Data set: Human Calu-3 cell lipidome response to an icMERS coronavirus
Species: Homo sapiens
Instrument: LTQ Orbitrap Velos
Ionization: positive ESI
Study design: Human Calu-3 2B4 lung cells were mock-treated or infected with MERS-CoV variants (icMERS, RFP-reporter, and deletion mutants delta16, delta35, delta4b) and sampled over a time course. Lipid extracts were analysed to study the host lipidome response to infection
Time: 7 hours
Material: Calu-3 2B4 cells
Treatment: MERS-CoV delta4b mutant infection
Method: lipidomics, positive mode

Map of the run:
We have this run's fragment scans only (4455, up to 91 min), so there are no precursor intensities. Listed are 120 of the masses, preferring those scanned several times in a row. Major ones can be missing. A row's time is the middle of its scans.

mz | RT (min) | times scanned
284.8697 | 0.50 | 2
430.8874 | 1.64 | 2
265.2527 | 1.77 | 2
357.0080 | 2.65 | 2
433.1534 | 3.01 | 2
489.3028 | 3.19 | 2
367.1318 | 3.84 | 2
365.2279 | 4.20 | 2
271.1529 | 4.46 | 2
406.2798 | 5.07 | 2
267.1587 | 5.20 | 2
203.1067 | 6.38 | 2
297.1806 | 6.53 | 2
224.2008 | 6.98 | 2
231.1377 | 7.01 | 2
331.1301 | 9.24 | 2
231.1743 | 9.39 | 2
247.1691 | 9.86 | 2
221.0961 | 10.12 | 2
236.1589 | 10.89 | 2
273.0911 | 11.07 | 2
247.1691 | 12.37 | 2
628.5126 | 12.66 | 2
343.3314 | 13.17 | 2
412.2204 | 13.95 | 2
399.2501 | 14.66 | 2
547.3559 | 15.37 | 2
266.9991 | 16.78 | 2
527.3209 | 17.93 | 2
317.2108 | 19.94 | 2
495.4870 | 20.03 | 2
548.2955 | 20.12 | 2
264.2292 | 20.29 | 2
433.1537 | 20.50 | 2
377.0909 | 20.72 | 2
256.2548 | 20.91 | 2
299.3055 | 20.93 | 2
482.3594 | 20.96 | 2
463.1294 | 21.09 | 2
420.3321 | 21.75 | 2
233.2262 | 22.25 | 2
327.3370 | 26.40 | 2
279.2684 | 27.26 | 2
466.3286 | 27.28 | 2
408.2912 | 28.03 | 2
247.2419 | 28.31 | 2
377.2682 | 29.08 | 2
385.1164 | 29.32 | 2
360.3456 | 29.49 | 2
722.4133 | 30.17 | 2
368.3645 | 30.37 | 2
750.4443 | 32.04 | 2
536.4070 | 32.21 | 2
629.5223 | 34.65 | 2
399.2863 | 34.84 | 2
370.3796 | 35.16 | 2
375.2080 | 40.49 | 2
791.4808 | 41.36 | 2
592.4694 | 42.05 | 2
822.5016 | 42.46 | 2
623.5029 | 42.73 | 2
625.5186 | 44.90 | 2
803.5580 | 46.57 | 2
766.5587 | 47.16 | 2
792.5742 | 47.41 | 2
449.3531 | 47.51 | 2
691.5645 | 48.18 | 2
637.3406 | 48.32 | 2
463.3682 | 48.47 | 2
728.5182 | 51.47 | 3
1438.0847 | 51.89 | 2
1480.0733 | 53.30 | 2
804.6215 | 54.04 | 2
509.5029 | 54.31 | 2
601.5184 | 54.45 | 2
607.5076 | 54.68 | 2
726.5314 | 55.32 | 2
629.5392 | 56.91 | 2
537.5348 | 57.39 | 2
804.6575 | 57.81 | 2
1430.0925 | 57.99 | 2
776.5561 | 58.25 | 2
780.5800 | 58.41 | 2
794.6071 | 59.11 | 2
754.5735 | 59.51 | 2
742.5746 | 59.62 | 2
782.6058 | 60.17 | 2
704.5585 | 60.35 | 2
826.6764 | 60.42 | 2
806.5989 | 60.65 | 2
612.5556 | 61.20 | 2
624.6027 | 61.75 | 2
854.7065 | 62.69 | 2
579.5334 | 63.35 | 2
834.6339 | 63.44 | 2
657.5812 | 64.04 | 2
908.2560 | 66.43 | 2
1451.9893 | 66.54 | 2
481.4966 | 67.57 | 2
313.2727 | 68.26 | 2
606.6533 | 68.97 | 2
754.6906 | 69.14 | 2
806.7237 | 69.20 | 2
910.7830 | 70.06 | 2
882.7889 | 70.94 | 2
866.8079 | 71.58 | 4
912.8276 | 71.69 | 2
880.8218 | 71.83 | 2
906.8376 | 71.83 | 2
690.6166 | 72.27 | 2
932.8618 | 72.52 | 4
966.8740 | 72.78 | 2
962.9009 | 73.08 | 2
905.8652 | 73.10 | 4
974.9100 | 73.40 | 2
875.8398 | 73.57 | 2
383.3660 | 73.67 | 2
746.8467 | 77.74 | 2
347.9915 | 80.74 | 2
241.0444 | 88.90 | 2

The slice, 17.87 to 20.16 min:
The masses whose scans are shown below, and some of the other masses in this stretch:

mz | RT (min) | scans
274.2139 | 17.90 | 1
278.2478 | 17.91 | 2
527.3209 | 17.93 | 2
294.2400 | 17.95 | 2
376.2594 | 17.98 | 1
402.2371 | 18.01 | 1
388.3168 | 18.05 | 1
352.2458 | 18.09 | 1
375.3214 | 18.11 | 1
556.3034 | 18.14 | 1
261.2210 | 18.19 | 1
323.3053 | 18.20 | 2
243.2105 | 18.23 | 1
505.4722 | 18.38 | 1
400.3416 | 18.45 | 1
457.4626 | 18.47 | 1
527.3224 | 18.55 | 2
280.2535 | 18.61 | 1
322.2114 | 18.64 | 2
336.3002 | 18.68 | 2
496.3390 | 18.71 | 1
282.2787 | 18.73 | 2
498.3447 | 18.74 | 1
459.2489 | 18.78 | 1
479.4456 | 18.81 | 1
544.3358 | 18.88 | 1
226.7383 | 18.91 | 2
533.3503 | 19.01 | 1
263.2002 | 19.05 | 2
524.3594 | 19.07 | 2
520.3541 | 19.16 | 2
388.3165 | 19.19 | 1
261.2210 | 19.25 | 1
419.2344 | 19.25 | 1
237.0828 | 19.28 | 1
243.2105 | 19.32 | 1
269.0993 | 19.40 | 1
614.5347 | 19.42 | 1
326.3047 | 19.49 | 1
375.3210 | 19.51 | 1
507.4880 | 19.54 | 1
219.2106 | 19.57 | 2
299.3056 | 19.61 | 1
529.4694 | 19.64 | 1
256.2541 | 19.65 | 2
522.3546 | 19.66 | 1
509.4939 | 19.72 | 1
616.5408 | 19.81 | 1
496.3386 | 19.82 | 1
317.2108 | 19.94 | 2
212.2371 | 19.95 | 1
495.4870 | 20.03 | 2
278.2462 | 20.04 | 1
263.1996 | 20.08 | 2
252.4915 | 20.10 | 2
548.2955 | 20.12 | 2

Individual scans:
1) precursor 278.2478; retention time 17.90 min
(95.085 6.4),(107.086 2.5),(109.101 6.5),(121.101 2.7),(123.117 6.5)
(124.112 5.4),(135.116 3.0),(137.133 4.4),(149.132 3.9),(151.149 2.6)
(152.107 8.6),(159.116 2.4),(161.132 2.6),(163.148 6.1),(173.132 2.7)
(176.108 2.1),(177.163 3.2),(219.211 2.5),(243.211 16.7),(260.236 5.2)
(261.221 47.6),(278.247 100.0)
Tentatively the lipid FA 18:3 amide (C18H31NO, [M+H]+). (p = 0.64).
Peak assignments:
- 278.247: precursor
- 261.221: C18H29O+ (loss of NH3)
- 243.211: C18H27+ (loss of H2O + NH3)
- 219.211: C16H27+ (loss of C2H5NO)
- 177.163: C13H21+ (loss of C5H11NO)
- 163.148: C12H19+ (loss of C6H13NO)
- 161.132: C12H17+ (loss of C6H15NO)
- 152.107: C9H14NO+ (loss of C9H18)
- 149.132: C11H17+ (loss of C7H15NO)
- 137.133: C10H17+ (loss of C8H15NO)
- 135.116: C10H15+ (loss of C8H17NO)
- 124.112: C8H14N+ (loss of C10H18O)
- 123.117: C9H15+ (loss of C9H17NO)
- 121.101: C9H13+ (loss of C9H19NO)
- 109.101: C8H13+ (loss of C10H19NO)
- 107.086: C8H11+ (loss of C10H21NO)
- 95.085: C7H11+ (loss of C11H21NO)

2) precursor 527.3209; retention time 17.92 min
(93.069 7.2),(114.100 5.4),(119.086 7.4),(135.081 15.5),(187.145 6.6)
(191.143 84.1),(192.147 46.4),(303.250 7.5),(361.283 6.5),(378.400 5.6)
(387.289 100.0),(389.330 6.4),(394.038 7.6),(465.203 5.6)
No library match. No formula scored well. Low-mass fragments fit 135.081 C9H11O+, 119.086 C9H11+.

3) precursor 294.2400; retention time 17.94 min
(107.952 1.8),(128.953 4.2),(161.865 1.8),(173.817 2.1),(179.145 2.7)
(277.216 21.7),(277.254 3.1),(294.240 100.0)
Tentative composition C16H33NNaO2+. Another ion of the same compound would help confirm this.

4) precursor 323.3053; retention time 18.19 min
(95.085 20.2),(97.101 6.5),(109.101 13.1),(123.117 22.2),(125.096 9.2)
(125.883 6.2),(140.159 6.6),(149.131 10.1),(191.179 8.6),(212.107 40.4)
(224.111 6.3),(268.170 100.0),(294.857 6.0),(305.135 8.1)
Tentative composition C20H39N2O+. This scan alone may not settle the call.

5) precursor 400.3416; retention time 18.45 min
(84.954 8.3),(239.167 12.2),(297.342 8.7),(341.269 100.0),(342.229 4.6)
The ion is C23H46NO4+. (p = 1.00).
Peak assignments:
- 341.269: C20H37O4+ (loss of C3H9N)

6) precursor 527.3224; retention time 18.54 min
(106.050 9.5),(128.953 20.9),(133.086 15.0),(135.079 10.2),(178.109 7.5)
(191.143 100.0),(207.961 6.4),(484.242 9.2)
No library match. No formula scored well. Low-mass fragments fit 133.086 C6H13O3+, 106.050 C3H8NO3+.

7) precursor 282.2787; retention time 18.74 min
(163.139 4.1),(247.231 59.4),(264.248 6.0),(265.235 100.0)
Tentative composition C18H36NO+. Much of the strong signal is not assigned to this ion.

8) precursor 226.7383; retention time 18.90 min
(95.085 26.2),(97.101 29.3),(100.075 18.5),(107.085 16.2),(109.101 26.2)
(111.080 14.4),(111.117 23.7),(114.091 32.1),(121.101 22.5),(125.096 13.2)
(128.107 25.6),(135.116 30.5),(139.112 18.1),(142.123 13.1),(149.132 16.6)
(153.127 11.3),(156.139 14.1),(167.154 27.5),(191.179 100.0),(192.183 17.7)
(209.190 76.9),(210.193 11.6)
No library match. No formula scored well.

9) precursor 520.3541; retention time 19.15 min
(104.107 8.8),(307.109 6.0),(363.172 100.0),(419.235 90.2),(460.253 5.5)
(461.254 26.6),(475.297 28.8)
[M+NH4]+ of C30H47O4P; best candidate, uncertain: bis(2,4-ditert-butylphenyl) ethyl phosphate, CCOP(=O)(Oc1ccc(C(C)(C)C)cc1C(C)(C)C)Oc1ccc(C(C)(C)C)cc1C(C)(C)C. (p = 0.62).
Possible structures for C30H47O4P [M+NH4]+ (probability):
- 0.62 bis(2,4-ditert-butylphenyl) ethyl phosphate, CCOP(=O)(Oc1ccc(C(C)(C)C)cc1C(C)(C)C)Oc1ccc(C(C)(C)C)cc1C(C)(C)C
- 0.38 something else
Peak assignments:
- 475.297: C28H44O4P+ (loss of C2H7N)
- 419.235: C24H36O4P+ (loss of C6H15N)
- 363.172: C20H28O4P+ (loss of C10H23N)
- 307.109: C16H20O4P+

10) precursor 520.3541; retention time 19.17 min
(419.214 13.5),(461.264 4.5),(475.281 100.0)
Tentative composition C30H51NO4P+. This scan alone may not settle the call.

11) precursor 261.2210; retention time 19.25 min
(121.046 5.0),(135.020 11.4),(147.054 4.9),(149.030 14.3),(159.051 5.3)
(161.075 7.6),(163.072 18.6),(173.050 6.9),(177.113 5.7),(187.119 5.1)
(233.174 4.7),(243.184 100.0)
Tentative composition C18H29O+. This scan alone may not settle the call. Much of the strong signal is not assigned to this ion.

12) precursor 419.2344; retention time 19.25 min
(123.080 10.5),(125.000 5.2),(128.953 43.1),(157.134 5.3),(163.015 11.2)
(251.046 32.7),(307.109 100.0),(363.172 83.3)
C24H36O4P+; most likely C24H35O4P as [M+H]+. No structure assigned. (p = 0.87).
Possible structures for C24H35O4P [M+H]+ (probability):
- 0.08 CC(C)(C)c1ccc(OP(=O)(O)Oc2ccccc2C(C)(C)C)c(C(C)(C)C)c1
- 0.03 CCCCOP(=O)(Oc1ccc(C(C)(C)C)cc1)Oc1ccc(C(C)(C)C)cc1 (in silico)
- 0.03 CC(C)(C)c1cc(C(C)(C)C)c(OP(=O)(O)Oc2ccccc2)c(C(C)(C)C)c1 (in silico)
- 0.86 something else
Peak assignments:
- 363.172: C20H28O4P+ (loss of C4H8)
- 307.109: C16H20O4P+ (loss of C8H16)
- 251.046: C12H12O4P+ (loss of C12H24)
- 163.015: C5H8O4P+
- 125.000: C2H6O4P+
- 123.080: C8H11O+

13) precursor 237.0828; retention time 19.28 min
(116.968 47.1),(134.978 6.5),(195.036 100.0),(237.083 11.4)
Likely inorganic or metal-containing ion. (p = 0.93)

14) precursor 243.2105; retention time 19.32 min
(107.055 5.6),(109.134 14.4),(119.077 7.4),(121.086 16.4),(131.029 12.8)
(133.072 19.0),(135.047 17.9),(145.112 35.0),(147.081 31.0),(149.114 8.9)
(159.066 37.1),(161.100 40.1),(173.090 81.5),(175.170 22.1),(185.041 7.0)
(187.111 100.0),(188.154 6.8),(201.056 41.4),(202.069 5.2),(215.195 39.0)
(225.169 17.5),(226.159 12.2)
The ion is C18H27+. This scan alone may not settle the call. Much of the strong signal is not assigned to this ion.

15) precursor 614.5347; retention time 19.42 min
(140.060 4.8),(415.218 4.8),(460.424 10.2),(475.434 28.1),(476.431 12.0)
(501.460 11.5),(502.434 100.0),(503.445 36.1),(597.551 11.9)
Likely inorganic or metal-containing ion. This scan alone may not settle the call. (p = 0.78)

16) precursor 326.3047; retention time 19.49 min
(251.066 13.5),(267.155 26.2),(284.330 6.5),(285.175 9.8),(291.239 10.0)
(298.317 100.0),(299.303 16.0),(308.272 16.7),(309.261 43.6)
The ion is C20H40NO2+. Much of the strong signal is not assigned to this ion.

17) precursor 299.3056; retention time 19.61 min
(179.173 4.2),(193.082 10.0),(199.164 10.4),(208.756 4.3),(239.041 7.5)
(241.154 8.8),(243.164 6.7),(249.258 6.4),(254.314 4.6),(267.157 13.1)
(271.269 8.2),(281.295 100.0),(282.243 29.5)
Tentative composition C18H39N2O+. (p = 0.80).
Peak assignments:
- 281.295: C18H37N2+ (loss of H2O)

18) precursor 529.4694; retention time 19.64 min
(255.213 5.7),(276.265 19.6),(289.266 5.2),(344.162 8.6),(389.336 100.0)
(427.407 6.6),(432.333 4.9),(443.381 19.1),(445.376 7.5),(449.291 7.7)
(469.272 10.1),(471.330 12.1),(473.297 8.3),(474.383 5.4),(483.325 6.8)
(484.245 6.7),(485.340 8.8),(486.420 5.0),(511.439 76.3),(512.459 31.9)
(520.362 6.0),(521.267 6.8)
Tentative composition C32H62N2NaO2+. Another ion of the same compound would help confirm this.

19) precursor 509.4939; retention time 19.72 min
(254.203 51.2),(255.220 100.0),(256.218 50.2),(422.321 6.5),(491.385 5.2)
Tentative composition C32H63N2O2+. The selected precursor is its M+2 isotope peak. (p = 0.58)

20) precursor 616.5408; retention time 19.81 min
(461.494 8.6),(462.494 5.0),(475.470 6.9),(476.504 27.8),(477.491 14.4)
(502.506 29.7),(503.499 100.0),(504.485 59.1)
Likely inorganic or metal-containing ion. (p = 0.80)

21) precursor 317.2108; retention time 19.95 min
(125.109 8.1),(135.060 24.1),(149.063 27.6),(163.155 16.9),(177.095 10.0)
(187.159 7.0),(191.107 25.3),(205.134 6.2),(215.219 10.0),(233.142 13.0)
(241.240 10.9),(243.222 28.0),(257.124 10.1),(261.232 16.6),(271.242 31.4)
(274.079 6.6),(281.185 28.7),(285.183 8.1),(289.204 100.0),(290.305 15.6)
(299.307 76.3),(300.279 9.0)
The ion is C20H29O3+. This scan alone may not settle the call.

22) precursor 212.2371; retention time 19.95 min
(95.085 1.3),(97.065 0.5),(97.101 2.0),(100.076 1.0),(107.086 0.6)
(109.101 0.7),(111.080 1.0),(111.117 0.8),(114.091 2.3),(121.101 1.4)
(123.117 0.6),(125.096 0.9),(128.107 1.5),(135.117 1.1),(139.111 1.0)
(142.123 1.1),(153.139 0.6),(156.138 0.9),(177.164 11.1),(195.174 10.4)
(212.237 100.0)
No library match. No formula scored well. Low-mass fragments fit 111.117 C8H15+, 97.101 C7H13+.

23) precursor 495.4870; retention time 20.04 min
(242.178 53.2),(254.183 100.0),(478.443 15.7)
Tentative composition C31H63N2O2+. This scan alone may not settle the call. Much of the strong signal is not assigned to this ion.

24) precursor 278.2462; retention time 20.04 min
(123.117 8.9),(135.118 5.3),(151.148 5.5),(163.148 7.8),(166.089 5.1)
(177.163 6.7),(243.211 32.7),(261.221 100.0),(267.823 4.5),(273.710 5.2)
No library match. Ranked ion formulas (unconfirmed): C18H32NO+, score 0.72. Top candidate: [M+H]+ of C18H31NO. Under C18H32NO+: assigned ions: 261.221 C18H29O+, 243.211 C18H27+, 177.163 C13H21+, 163.148 C12H19+, 151.148 C11H19+, 135.118 C10H15+, 123.117 C9H15+. Precursor loses H2O + NH3 to 243.211.

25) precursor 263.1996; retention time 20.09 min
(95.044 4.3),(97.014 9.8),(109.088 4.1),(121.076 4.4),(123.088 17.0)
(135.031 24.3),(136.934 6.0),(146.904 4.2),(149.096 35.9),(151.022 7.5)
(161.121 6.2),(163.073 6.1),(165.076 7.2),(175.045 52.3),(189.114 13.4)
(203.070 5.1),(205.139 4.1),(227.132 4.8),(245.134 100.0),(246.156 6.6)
The ion is C17H27O2+. This scan alone may not settle the call. Much of the strong signal is not assigned to this ion.

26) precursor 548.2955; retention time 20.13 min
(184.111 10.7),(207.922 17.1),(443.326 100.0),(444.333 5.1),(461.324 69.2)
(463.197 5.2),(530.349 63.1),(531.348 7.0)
The ion is C24H48NNaO9P+. This scan alone may not settle the call.

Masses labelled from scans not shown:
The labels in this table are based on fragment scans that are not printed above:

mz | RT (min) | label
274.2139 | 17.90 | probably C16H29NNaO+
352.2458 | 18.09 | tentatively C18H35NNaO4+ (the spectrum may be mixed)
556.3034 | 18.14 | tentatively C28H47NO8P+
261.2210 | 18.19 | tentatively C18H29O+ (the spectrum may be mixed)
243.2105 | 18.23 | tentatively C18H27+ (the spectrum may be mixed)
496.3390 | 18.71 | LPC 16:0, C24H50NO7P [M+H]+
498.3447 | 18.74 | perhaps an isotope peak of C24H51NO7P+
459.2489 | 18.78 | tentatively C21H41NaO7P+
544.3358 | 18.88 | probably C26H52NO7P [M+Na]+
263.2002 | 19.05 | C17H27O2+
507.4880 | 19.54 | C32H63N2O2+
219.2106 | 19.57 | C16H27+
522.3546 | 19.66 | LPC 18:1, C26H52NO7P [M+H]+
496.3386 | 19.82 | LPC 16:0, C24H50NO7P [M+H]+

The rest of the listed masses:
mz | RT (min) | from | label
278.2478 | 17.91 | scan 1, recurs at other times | tentatively FA 18:3 amide, C18H31NO [M+H]+ (perhaps background, or a peak's tail)
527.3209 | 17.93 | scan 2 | unknown
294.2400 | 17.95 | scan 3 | tentatively C16H33NNaO2+
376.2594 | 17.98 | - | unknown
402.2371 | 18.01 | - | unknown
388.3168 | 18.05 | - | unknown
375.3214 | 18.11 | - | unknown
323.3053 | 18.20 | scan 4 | tentatively C20H39N2O+
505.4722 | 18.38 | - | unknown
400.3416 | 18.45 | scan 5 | C23H46NO4+
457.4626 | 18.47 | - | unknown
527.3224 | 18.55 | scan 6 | unknown
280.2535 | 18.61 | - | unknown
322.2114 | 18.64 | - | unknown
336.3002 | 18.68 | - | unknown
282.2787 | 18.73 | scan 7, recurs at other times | tentatively C18H36NO+ (the spectrum may be mixed) (perhaps background, or a peak's tail)
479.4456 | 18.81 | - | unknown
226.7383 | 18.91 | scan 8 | unknown
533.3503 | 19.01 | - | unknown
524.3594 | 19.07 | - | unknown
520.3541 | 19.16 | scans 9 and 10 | tentatively bis(2,4-ditert-butylphenyl) ethyl phosphate, C30H47O4P [M+NH4]+, usually a lab contaminant
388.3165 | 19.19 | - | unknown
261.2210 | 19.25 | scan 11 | tentatively C18H29O+ (the spectrum may be mixed)
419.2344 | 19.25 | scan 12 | probably C24H35O4P [M+H]+
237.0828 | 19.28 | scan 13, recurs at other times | probably an inorganic or metal-containing ion (perhaps background, or a peak's tail)
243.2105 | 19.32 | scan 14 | probably C18H27+ (the spectrum may be mixed)
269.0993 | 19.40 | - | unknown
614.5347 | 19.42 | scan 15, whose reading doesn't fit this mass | unknown
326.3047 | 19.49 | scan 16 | probably C20H40NO2+ (the spectrum may be mixed)
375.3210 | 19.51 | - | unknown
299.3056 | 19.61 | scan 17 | tentatively C18H39N2O+
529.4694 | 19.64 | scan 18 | tentatively C32H62N2NaO2+
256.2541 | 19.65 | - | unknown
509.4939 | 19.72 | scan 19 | perhaps an isotope peak of C32H63N2O2+
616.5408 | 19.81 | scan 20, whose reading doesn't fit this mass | unknown
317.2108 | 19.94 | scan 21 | probably C20H29O3+
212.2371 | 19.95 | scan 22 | unknown
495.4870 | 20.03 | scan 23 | tentatively C31H63N2O2+ (the spectrum may be mixed)
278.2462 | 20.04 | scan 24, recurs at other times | unknown (perhaps background, or a peak's tail)
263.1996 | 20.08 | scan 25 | probably C17H27O2+ (the spectrum may be mixed)
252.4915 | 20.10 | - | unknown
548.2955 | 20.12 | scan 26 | probably C24H48NNaO9P+